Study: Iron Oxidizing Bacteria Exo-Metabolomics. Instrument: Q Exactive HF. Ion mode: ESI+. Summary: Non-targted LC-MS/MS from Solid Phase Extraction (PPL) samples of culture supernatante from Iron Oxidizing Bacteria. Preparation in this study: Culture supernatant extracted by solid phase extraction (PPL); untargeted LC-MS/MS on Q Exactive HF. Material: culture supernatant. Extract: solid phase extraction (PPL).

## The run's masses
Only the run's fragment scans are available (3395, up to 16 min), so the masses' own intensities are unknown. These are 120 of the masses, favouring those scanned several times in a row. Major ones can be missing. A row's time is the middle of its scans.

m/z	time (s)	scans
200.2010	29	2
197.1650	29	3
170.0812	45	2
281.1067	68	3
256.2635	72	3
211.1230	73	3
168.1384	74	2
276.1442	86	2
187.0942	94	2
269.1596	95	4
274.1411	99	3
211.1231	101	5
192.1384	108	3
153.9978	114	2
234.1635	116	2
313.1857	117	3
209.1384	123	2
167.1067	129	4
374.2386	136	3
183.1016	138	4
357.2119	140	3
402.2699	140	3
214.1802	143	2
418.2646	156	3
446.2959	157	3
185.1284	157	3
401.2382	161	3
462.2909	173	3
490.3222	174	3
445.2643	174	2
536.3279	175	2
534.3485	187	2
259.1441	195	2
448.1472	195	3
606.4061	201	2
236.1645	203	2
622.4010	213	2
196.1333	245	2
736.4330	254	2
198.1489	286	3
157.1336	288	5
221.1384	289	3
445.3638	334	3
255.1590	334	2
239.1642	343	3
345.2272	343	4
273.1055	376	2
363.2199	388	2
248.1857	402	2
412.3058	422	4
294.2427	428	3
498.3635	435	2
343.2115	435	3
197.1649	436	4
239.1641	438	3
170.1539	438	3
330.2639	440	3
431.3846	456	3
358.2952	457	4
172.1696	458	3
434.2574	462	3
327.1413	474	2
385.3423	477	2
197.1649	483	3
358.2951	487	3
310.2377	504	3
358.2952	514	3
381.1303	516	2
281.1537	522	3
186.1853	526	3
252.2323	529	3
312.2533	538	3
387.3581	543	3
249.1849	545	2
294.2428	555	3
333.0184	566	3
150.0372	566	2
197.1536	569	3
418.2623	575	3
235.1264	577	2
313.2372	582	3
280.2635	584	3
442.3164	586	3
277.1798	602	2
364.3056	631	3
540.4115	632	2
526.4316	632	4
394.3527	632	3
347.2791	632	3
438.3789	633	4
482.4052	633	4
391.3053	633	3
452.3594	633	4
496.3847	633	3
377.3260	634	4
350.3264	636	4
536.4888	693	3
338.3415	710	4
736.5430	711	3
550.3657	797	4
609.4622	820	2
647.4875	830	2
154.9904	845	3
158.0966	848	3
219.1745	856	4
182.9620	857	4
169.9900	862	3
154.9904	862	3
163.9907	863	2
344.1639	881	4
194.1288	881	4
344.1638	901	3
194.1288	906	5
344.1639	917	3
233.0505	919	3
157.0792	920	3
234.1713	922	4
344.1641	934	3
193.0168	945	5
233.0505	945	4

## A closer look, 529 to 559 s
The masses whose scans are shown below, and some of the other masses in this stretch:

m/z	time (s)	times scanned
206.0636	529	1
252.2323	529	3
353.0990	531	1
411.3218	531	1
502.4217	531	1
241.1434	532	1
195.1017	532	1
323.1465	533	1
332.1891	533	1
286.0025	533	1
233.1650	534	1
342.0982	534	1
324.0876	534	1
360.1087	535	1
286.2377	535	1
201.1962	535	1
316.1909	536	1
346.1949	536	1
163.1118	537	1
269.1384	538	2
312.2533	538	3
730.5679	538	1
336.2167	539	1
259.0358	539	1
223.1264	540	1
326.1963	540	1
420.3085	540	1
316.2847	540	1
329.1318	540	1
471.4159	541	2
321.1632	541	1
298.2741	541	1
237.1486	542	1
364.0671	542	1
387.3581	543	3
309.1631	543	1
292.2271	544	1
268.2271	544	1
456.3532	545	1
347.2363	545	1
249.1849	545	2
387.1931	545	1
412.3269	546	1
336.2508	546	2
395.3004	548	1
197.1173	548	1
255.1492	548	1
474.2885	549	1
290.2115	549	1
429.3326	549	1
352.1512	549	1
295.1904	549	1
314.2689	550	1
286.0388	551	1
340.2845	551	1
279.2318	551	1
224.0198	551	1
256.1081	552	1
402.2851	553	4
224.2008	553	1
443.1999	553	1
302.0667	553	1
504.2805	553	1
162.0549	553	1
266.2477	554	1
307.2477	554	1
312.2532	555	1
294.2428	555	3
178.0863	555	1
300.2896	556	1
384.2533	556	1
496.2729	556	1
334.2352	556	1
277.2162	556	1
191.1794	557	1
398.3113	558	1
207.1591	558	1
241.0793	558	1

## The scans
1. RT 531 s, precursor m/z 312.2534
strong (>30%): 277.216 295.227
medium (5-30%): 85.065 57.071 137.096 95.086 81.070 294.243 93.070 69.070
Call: The ion is C18H34NO3+. (p = 1.00).
Annotated peaks:
  57.071 C4H9+
  69.070 C5H9+
  81.070 C6H9+
  85.065 C5H9O+
  93.070 C7H9+
  95.086 C7H11+
  137.096 C9H13O+
  277.216 C18H29O2+ (loss of H2O + NH3)
  294.243 C18H32NO2+ (loss of H2O)
  295.227 C18H31O3+ (loss of NH3)

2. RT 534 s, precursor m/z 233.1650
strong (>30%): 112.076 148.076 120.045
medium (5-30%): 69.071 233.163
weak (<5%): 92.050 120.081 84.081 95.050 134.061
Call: Likely formula C14H20N2O ([M+H]+, ion C14H21N2O+). (p = 0.87).
Possible structures for C14H20N2O [M+H]+ (probability):
  N-ethyl-N-phenylpiperidine-1-carboxamide, CCN(C(=O)N1CCCCC1)c1ccccc1, p=0.45
  other, p=0.55
Annotated peaks:
  69.071 C5H9+
  92.050 C6H6N+
  112.076 C6H10NO+
  120.045 C7H6NO+
  148.076 C9H10NO+ (loss of C5H11N)
  233.163 precursor

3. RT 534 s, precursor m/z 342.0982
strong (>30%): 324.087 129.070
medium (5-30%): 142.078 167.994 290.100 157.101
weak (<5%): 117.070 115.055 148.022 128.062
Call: The ion is C19H20NOS2+. This ion alone may not settle the call. (p = 0.93).
Annotated peaks:
  115.055 C9H7+
  117.070 C9H9+
  129.070 C10H9+
  142.078 C11H10+•
  148.022 C8H6NS+
  157.101 C12H13+
  167.994 C7H6NS2+
  290.100 C19H16NS+

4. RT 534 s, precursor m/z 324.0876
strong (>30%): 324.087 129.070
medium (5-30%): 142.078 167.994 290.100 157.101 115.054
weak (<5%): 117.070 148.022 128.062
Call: Likely formula C19H17NS2 ([M+H]+, ion C19H18NS2+). (p = 0.72).
Annotated peaks:
  115.054 C9H7+
  117.070 C9H9+
  129.070 C10H9+
  142.078 C11H10+•
  148.022 C8H6NS+
  157.101 C12H13+
  167.994 C7H6NS2+
  290.100 C19H16NS+ (loss of H2S)
  324.087 precursor

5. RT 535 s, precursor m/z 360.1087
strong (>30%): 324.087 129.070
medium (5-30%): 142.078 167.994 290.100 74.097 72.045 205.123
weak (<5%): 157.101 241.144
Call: Likely formula C19H21NO2S2 ([M+H]+, ion C19H22NO2S2+). (p = 0.95). Likely class: Benzothiazoles.
Annotated peaks:
  72.045 C3H6NO+
  74.097 C4H12N+
  129.070 C10H9+
  142.078 C11H10+•
  157.101 C12H13+
  167.994 C7H6NS2+
  205.123 C13H17O2+
  290.100 C19H16NS+
  324.087 C19H18NS2+ (loss of 2 H2O)

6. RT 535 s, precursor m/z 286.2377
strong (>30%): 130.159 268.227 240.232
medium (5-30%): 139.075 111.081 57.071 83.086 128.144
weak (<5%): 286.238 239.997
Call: Likely formula C16H31NO3 ([M+H]+, ion C16H32NO3+). (p = 0.99). Likely class: Fatty Acyls.
Possible structures for C16H31NO3 [M+H]+ (probability):
  CCCCN(CCCC)C(=O)CCCCCCC(=O)O (in silico), p=0.14
  8-(octylamino)-8-oxooctanoic acid, CCCCCCCCNC(=O)CCCCCCC(=O)O, p=0.05
  other, p=0.81
Annotated peaks:
  57.071 C4H9+
  83.086 C6H11+
  111.081 C7H11O+
  128.144 C8H18N+
  130.159 C8H20N+
  139.075 C8H11O2+
  240.232 C15H30NO+ (loss of CH2O2)
  268.227 C16H30NO2+ (loss of H2O)
  286.238 precursor

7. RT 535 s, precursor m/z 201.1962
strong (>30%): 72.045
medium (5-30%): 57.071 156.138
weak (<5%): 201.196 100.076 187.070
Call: Likely 1,1-dibutyl-3,3-dimethylurea, CCCCN(CCCC)C(=O)N(C)C (C11H24N2O, [M+H]+). (p = 0.77). Likely class: Organic carbonic acids and derivatives.
Possible structures for C11H24N2O [M+H]+ (probability):
  1,1-dibutyl-3,3-dimethylurea, CCCCN(CCCC)C(=O)N(C)C, p=0.77
  other, p=0.23
Annotated peaks:
  57.071 C4H9+ from *CCCC
  72.045 C3H6NO+
  156.138 C9H18NO+ (loss of C2H7N)
  201.196 precursor

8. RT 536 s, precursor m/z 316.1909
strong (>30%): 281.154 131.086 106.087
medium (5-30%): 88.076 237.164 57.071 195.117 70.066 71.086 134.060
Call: The ion is C19H26NO3+. (p = 1.00).
Annotated peaks:
  57.071 C4H9+
  71.086 C5H11+
  131.086 C10H11+
  195.117 C15H15+
  237.164 C18H21+ (loss of CH5NO3)
  281.154 C19H21O2+ (loss of H2O + NH3)

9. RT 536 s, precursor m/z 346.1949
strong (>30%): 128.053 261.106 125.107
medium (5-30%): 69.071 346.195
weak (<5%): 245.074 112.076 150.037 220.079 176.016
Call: Likely formula C19H27N3OS ([M+H]+, ion C19H28N3OS+). (p = 0.76).
Possible structures for C19H27N3OS [M+H]+ (probability):
  CN(C(=S)N1CCCCC1)c1ccc(C(=O)N2CCCCC2)cc1 (in silico), p=0.17
  other, p=0.83
Annotated peaks:
  69.071 C5H9+
  125.107 C7H13N2+
  128.053 C6H10NS+
  245.074 C13H13N2OS+
  261.106 C14H17N2OS+ (loss of C5H11N)
  346.195 precursor

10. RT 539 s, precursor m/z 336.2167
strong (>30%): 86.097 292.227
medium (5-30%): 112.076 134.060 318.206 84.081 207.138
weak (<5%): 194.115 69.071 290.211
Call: The ion is C19H30NO4+. (p = 0.99).
Annotated peaks:
  84.081 C5H10N+
  86.097 C5H12N+
  112.076 C6H10NO+
  134.060 C8H8NO+
  207.138 C13H19O2+
  292.227 C18H30NO2+ (loss of CO2)

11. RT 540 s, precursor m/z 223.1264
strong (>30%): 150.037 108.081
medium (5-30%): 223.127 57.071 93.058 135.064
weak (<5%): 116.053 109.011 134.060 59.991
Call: Likely formula C12H18N2S ([M+H]+, ion C12H19N2S+). (p = 0.99). Likely class: Benzene and substituted derivatives.
Possible structures for C12H18N2S [M+H]+ (probability):
  1-methyl-3-(2-methylpropyl)-1-phenylthiourea, CC(C)CNC(=S)N(C)c1ccccc1, p=0.10
  3-butyl-1-methyl-1-phenylthiourea, CCCCNC(=S)N(C)c1ccccc1, p=0.05
  other, p=0.85
Annotated peaks:
  57.071 C4H9+
  108.081 C7H10N+
  109.011 C6H5S+
  116.053 C5H10NS+
  150.037 C8H8NS+ (loss of C4H11N)
  223.127 precursor

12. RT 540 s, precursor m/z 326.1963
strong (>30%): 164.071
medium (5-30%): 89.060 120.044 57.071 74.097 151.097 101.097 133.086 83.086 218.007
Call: Likely formula C17H27NO5 ([M+H]+, ion C17H28NO5+). (p = 0.99). Likely class: Benzene and substituted derivatives.
Possible structures for C17H27NO5 [M+H]+ (probability):
  CCCCOCCOCCOCCOC(=O)Nc1ccccc1 (in silico), p=0.10
  other, p=0.90
Annotated peaks:
  57.071 C4H9+
  74.097 C4H12N+
  83.086 C6H11+
  101.097 C6H13O+
  120.044 C7H6NO+
  151.097 C6H15O4+
  164.071 C9H10NO2+

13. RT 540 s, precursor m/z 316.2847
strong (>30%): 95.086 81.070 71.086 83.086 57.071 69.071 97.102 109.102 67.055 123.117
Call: The ion is C18H38NO3+. (p = 1.00).
Annotated peaks:
  57.071 C4H9+
  67.055 C5H7+
  69.071 C5H9+
  71.086 C5H11+
  81.070 C6H9+
  83.086 C6H11+
  95.086 C7H11+
  97.102 C7H13+
  109.102 C8H13+
  123.117 C9H15+

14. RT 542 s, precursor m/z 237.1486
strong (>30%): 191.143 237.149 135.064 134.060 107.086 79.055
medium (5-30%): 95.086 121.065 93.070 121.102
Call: Likely formula C14H20O3 ([M+H]+, ion C14H21O3+). (p = 0.83).
Annotated peaks:
  79.055 C6H7+
  93.070 C7H9+
  95.086 C7H11+
  107.086 C8H11+
  121.065 C8H9O+
  121.102 C9H13+
  191.143 C13H19O+ (loss of CH2O2)
  237.149 precursor

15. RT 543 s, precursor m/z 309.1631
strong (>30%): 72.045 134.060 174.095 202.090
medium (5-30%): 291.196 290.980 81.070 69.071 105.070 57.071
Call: By mass alone: 134.060 C8H8NO+, 105.070 C8H9+, 81.070 C6H9+, 72.045 C3H6NO+.

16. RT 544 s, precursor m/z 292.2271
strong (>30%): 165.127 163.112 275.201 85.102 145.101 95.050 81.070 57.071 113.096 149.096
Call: Tentative composition C18H30NO2+. A better scan would help confirm this. (p = 0.77).
Annotated peaks:
  57.071 C4H9+
  81.070 C6H9+
  85.102 C6H13+
  95.050 C6H7O+
  113.096 C7H13O+
  145.101 C11H13+
  149.096 C10H13O+
  163.112 C11H15O+
  165.127 C11H17O+
  275.201 C18H27O2+ (loss of NH3)

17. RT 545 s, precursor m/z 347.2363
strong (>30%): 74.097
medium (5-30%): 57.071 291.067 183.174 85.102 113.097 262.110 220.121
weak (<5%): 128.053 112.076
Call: Candidate ion formulas, none certain: C17H35N2O3S+, score 0.12. By mass alone: 113.097 C7H13O+, 85.102 C6H13+, 74.097 C4H12N+.

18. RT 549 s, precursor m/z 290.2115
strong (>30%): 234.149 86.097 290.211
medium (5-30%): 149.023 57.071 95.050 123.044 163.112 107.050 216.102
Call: Likely formula C18H27NO2 ([M+H]+, ion C18H28NO2+). (p = 0.71).
Possible structures for C18H27NO2 [M+H]+ (probability):
  CC(C)(C)c1cc(CCC(=O)N2CCCCC2)ccc1O (in silico), p=0.16
  other, p=0.84
Annotated peaks:
  57.071 C4H9+
  86.097 C5H12N+
  95.050 C6H7O+
  107.050 C7H7O+
  123.044 C7H7O2+
  163.112 C11H15O+
  234.149 C14H20NO2+ (loss of C4H8)
  290.211 precursor

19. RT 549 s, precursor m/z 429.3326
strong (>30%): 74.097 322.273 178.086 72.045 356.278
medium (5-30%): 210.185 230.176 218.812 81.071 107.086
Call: By mass alone: 107.086 C8H11+, 74.097 C4H12N+.

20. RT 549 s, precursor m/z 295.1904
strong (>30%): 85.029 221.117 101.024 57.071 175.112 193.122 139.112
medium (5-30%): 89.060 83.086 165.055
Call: Likely formula C17H26O4 ([M+H]+, ion C17H27O4+). (p = 0.88).
Annotated peaks:
  57.071 C4H9+
  83.086 C6H11+
  85.029 C4H5O2+
  101.024 C4H5O3+
  139.112 C9H15O+
  165.055 C9H9O3+
  175.112 C12H15O+
  193.122 C12H17O2+
  221.117 C13H17O3+ (loss of C4H10O)

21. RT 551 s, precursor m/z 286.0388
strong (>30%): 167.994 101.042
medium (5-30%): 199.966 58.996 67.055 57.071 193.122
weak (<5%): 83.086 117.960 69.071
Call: Candidate ion formulas, none certain: C11H12NO6S+, score 0.56. The first would be C11H11NO6S as [M+H]+. If C11H12NO6S+: fragment formulas: 101.042 C5H9S+, 67.055 C5H7+, 58.996 C2H3S+.

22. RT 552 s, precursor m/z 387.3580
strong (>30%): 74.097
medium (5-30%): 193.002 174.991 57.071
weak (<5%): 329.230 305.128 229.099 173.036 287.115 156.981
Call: Candidate ion formulas, none certain: C22H47N2O3+, score 0.25. By mass alone: 74.097 C4H12N+.

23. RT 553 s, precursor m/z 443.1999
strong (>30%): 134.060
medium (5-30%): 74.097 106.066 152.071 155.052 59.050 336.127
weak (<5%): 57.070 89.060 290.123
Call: By mass alone: 134.060 C8H8NO+, 106.066 C7H8N+, 74.097 C4H12N+.

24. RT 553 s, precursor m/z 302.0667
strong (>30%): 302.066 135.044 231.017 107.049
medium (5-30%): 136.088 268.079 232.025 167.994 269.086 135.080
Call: Candidate ion formulas, none certain: C15H12NO6+, score 0.76. The first would be C15H11NO6 as [M+H]+. If C15H12NO6+: assigned ions: 232.025 C11H6NO5+, 135.044 C8H7O2+, 107.049 C7H7O+.

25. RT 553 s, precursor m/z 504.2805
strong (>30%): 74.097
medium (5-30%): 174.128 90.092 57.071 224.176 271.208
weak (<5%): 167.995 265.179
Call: By mass alone: 174.128 C12H16N+, 90.092 C4H12NO+, 74.097 C4H12N+, 57.071 C4H9+.

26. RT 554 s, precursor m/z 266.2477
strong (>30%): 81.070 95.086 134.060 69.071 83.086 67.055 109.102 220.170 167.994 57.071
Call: Tentatively the lipid FA 17:1;O amide (C17H33NO2, [M+H-H2O]+). (p = 0.55).
Annotated peaks:
  57.071 C4H9+
  67.055 C5H7+
  69.071 C5H9+
  81.070 C6H9+
  83.086 C6H11+
  95.086 C7H11+
  109.102 C8H13+

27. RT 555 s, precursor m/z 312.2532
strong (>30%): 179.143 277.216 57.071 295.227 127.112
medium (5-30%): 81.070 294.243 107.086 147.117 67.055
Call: Likely formula C18H30O3 ([M+NH4]+, ion C18H34NO3+). (p = 0.81).
Possible structures for C18H30O3 [M+NH4]+ (probability):
  7-(5-heptylfuran-2-yl)heptanoic acid, CCCCCCCc1ccc(CCCCCCC(=O)O)o1, p=0.14
  other, p=0.86
Annotated peaks:
  57.071 C4H9+
  67.055 C5H7+
  81.070 C6H9+
  107.086 C8H11+
  127.112 C8H15O+
  147.117 C11H15+
  179.143 C12H19O+
  277.216 C18H29O2+ (loss of H2O + NH3)
  294.243 C18H32NO2+ (loss of H2O)
  295.227 C18H31O3+ (loss of NH3)

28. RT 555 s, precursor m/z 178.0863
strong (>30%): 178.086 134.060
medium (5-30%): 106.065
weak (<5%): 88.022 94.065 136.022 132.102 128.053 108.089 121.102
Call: The ion is C10H12NO2+. (p = 0.99).
Annotated peaks:
  106.065 C7H8N+ (loss of C3H4O2)
  134.060 C8H8NO+ (loss of C2H4O)
  178.086 precursor

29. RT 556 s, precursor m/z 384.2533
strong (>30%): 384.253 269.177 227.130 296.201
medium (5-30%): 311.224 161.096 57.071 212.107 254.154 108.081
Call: The ion is C24H34NO3+. (p = 0.99).
Annotated peaks:
  57.071 C4H9+
  108.081 C7H10N+
  161.096 C11H13O+
  212.107 C14H14NO+
  227.130 C15H17NO+•
  254.154 C17H20NO+
  269.177 C18H23NO+•
  296.201 C20H26NO+ (loss of C4H8O2)
  384.253 precursor

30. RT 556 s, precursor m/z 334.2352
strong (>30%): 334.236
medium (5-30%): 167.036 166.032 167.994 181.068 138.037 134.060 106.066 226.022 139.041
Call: The ion is C18H33NNaO3+. This ion alone may not settle the call.

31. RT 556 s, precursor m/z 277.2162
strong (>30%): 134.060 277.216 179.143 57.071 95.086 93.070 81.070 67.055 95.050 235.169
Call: The ion is C18H29O2+. (p = 1.00).
Annotated peaks:
  57.071 C4H9+
  67.055 C5H7+
  81.070 C6H9+
  93.070 C7H9+
  95.050 C6H7O+
  95.086 C7H11+
  179.143 C12H19O+ (loss of C6H10O)
  235.169 C15H23O2+ (loss of C3H6)
  277.216 precursor

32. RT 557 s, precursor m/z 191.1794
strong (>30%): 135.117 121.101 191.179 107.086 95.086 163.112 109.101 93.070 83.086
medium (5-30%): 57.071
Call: The ion is C14H23+. (p = 1.00).
Annotated peaks:
  57.071 C4H9+
  83.086 C6H11+
  93.070 C7H9+ (loss of C7H14)
  95.086 C7H11+ (loss of C7H12)
  107.086 C8H11+ (loss of C6H12)
  109.101 C8H13+ (loss of C6H10)
  121.101 C9H13+ (loss of C5H10)
  135.117 C10H15+ (loss of C4H8)
  191.179 precursor

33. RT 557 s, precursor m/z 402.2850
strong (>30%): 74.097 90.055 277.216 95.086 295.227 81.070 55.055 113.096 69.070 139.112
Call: The ion is C21H40NO6+. (p = 0.97).
Annotated peaks:
  55.055 C4H7+
  69.070 C5H9+
  74.097 C4H12N+
  81.070 C6H9+
  90.055 C3H8NO2+
  95.086 C7H11+
  113.096 C7H13O+
  139.112 C9H15O+
  277.216 C18H29O2+
  295.227 C18H31O3+

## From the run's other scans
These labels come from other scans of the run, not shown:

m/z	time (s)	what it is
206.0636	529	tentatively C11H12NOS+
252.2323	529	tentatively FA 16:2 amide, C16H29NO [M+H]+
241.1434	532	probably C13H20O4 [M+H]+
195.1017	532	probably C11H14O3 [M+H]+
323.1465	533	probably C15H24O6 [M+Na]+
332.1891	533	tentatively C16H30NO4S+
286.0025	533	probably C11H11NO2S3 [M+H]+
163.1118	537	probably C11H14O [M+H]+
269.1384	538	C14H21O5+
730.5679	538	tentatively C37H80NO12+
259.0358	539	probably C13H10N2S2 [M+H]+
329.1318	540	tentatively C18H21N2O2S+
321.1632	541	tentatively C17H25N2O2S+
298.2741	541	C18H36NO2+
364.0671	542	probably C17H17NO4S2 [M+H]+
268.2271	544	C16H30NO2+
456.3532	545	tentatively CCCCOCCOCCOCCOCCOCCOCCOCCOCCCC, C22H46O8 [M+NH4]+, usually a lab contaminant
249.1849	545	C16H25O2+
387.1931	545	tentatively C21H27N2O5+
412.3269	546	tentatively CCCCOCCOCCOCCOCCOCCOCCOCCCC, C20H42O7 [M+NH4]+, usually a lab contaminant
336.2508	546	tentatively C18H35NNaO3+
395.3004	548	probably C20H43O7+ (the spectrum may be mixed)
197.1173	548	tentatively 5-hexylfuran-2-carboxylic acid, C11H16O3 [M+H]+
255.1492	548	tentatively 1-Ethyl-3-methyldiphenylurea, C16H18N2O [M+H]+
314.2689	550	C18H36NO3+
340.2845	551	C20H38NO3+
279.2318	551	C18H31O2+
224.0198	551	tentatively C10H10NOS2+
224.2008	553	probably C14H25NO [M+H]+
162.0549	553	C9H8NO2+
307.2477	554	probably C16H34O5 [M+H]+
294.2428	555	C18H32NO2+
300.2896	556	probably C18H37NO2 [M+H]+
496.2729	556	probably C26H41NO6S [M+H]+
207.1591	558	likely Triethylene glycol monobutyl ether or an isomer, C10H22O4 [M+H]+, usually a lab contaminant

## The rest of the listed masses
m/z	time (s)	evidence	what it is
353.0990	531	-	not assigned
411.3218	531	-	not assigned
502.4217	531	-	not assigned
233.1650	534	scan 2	probably C14H20N2O [M+H]+
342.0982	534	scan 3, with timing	probably [M+H-H2O]+ of the molecule that gives 360.1087 (C19H21NO2S2)
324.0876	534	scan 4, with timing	probably [M+H-2H2O]+ of the molecule that gives 360.1087 (C19H21NO2S2)
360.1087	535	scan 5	probably C19H21NO2S2 [M+H]+
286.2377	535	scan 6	probably C16H31NO3 [M+H]+
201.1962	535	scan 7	likely 1,1-dibutyl-3,3-dimethylurea, C11H24N2O [M+H]+
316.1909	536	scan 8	C19H26NO3+
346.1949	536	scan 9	probably C19H27N3OS [M+H]+
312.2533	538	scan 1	C18H34NO3+
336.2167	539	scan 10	C19H30NO4+
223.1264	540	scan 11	probably C12H18N2S [M+H]+
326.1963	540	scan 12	probably C17H27NO5 [M+H]+
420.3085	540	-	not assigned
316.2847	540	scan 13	C18H38NO3+
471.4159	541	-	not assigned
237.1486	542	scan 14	probably C14H20O3 [M+H]+
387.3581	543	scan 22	not assigned
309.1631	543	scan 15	not assigned
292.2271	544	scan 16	tentatively C18H30NO2+
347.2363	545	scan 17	not assigned
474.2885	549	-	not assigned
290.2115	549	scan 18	probably C18H27NO2 [M+H]+
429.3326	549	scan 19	not assigned
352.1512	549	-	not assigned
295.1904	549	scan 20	probably C17H26O4 [M+H]+
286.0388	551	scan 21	not assigned
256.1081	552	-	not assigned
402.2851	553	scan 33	C21H40NO6+
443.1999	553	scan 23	not assigned
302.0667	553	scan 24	not assigned
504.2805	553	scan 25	not assigned
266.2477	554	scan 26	tentatively FA 17:1;O amide, C17H33NO2 [M+H-H2O]+
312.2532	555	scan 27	probably C18H30O3 [M+NH4]+
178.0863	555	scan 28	C10H12NO2+
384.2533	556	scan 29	C24H34NO3+
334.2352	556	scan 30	probably C18H33NNaO3+
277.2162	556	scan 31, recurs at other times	C18H29O2+ (perhaps background, or a peak's tail)
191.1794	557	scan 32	C14H23+
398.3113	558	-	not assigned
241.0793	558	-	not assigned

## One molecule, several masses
- At 535 s, 3 masses probably come from one molecule, C19H21NO2S2: 360.1087 [M+H]+, 342.0982 [M+H-H2O]+ and 324.0876 [M+H-2H2O]+.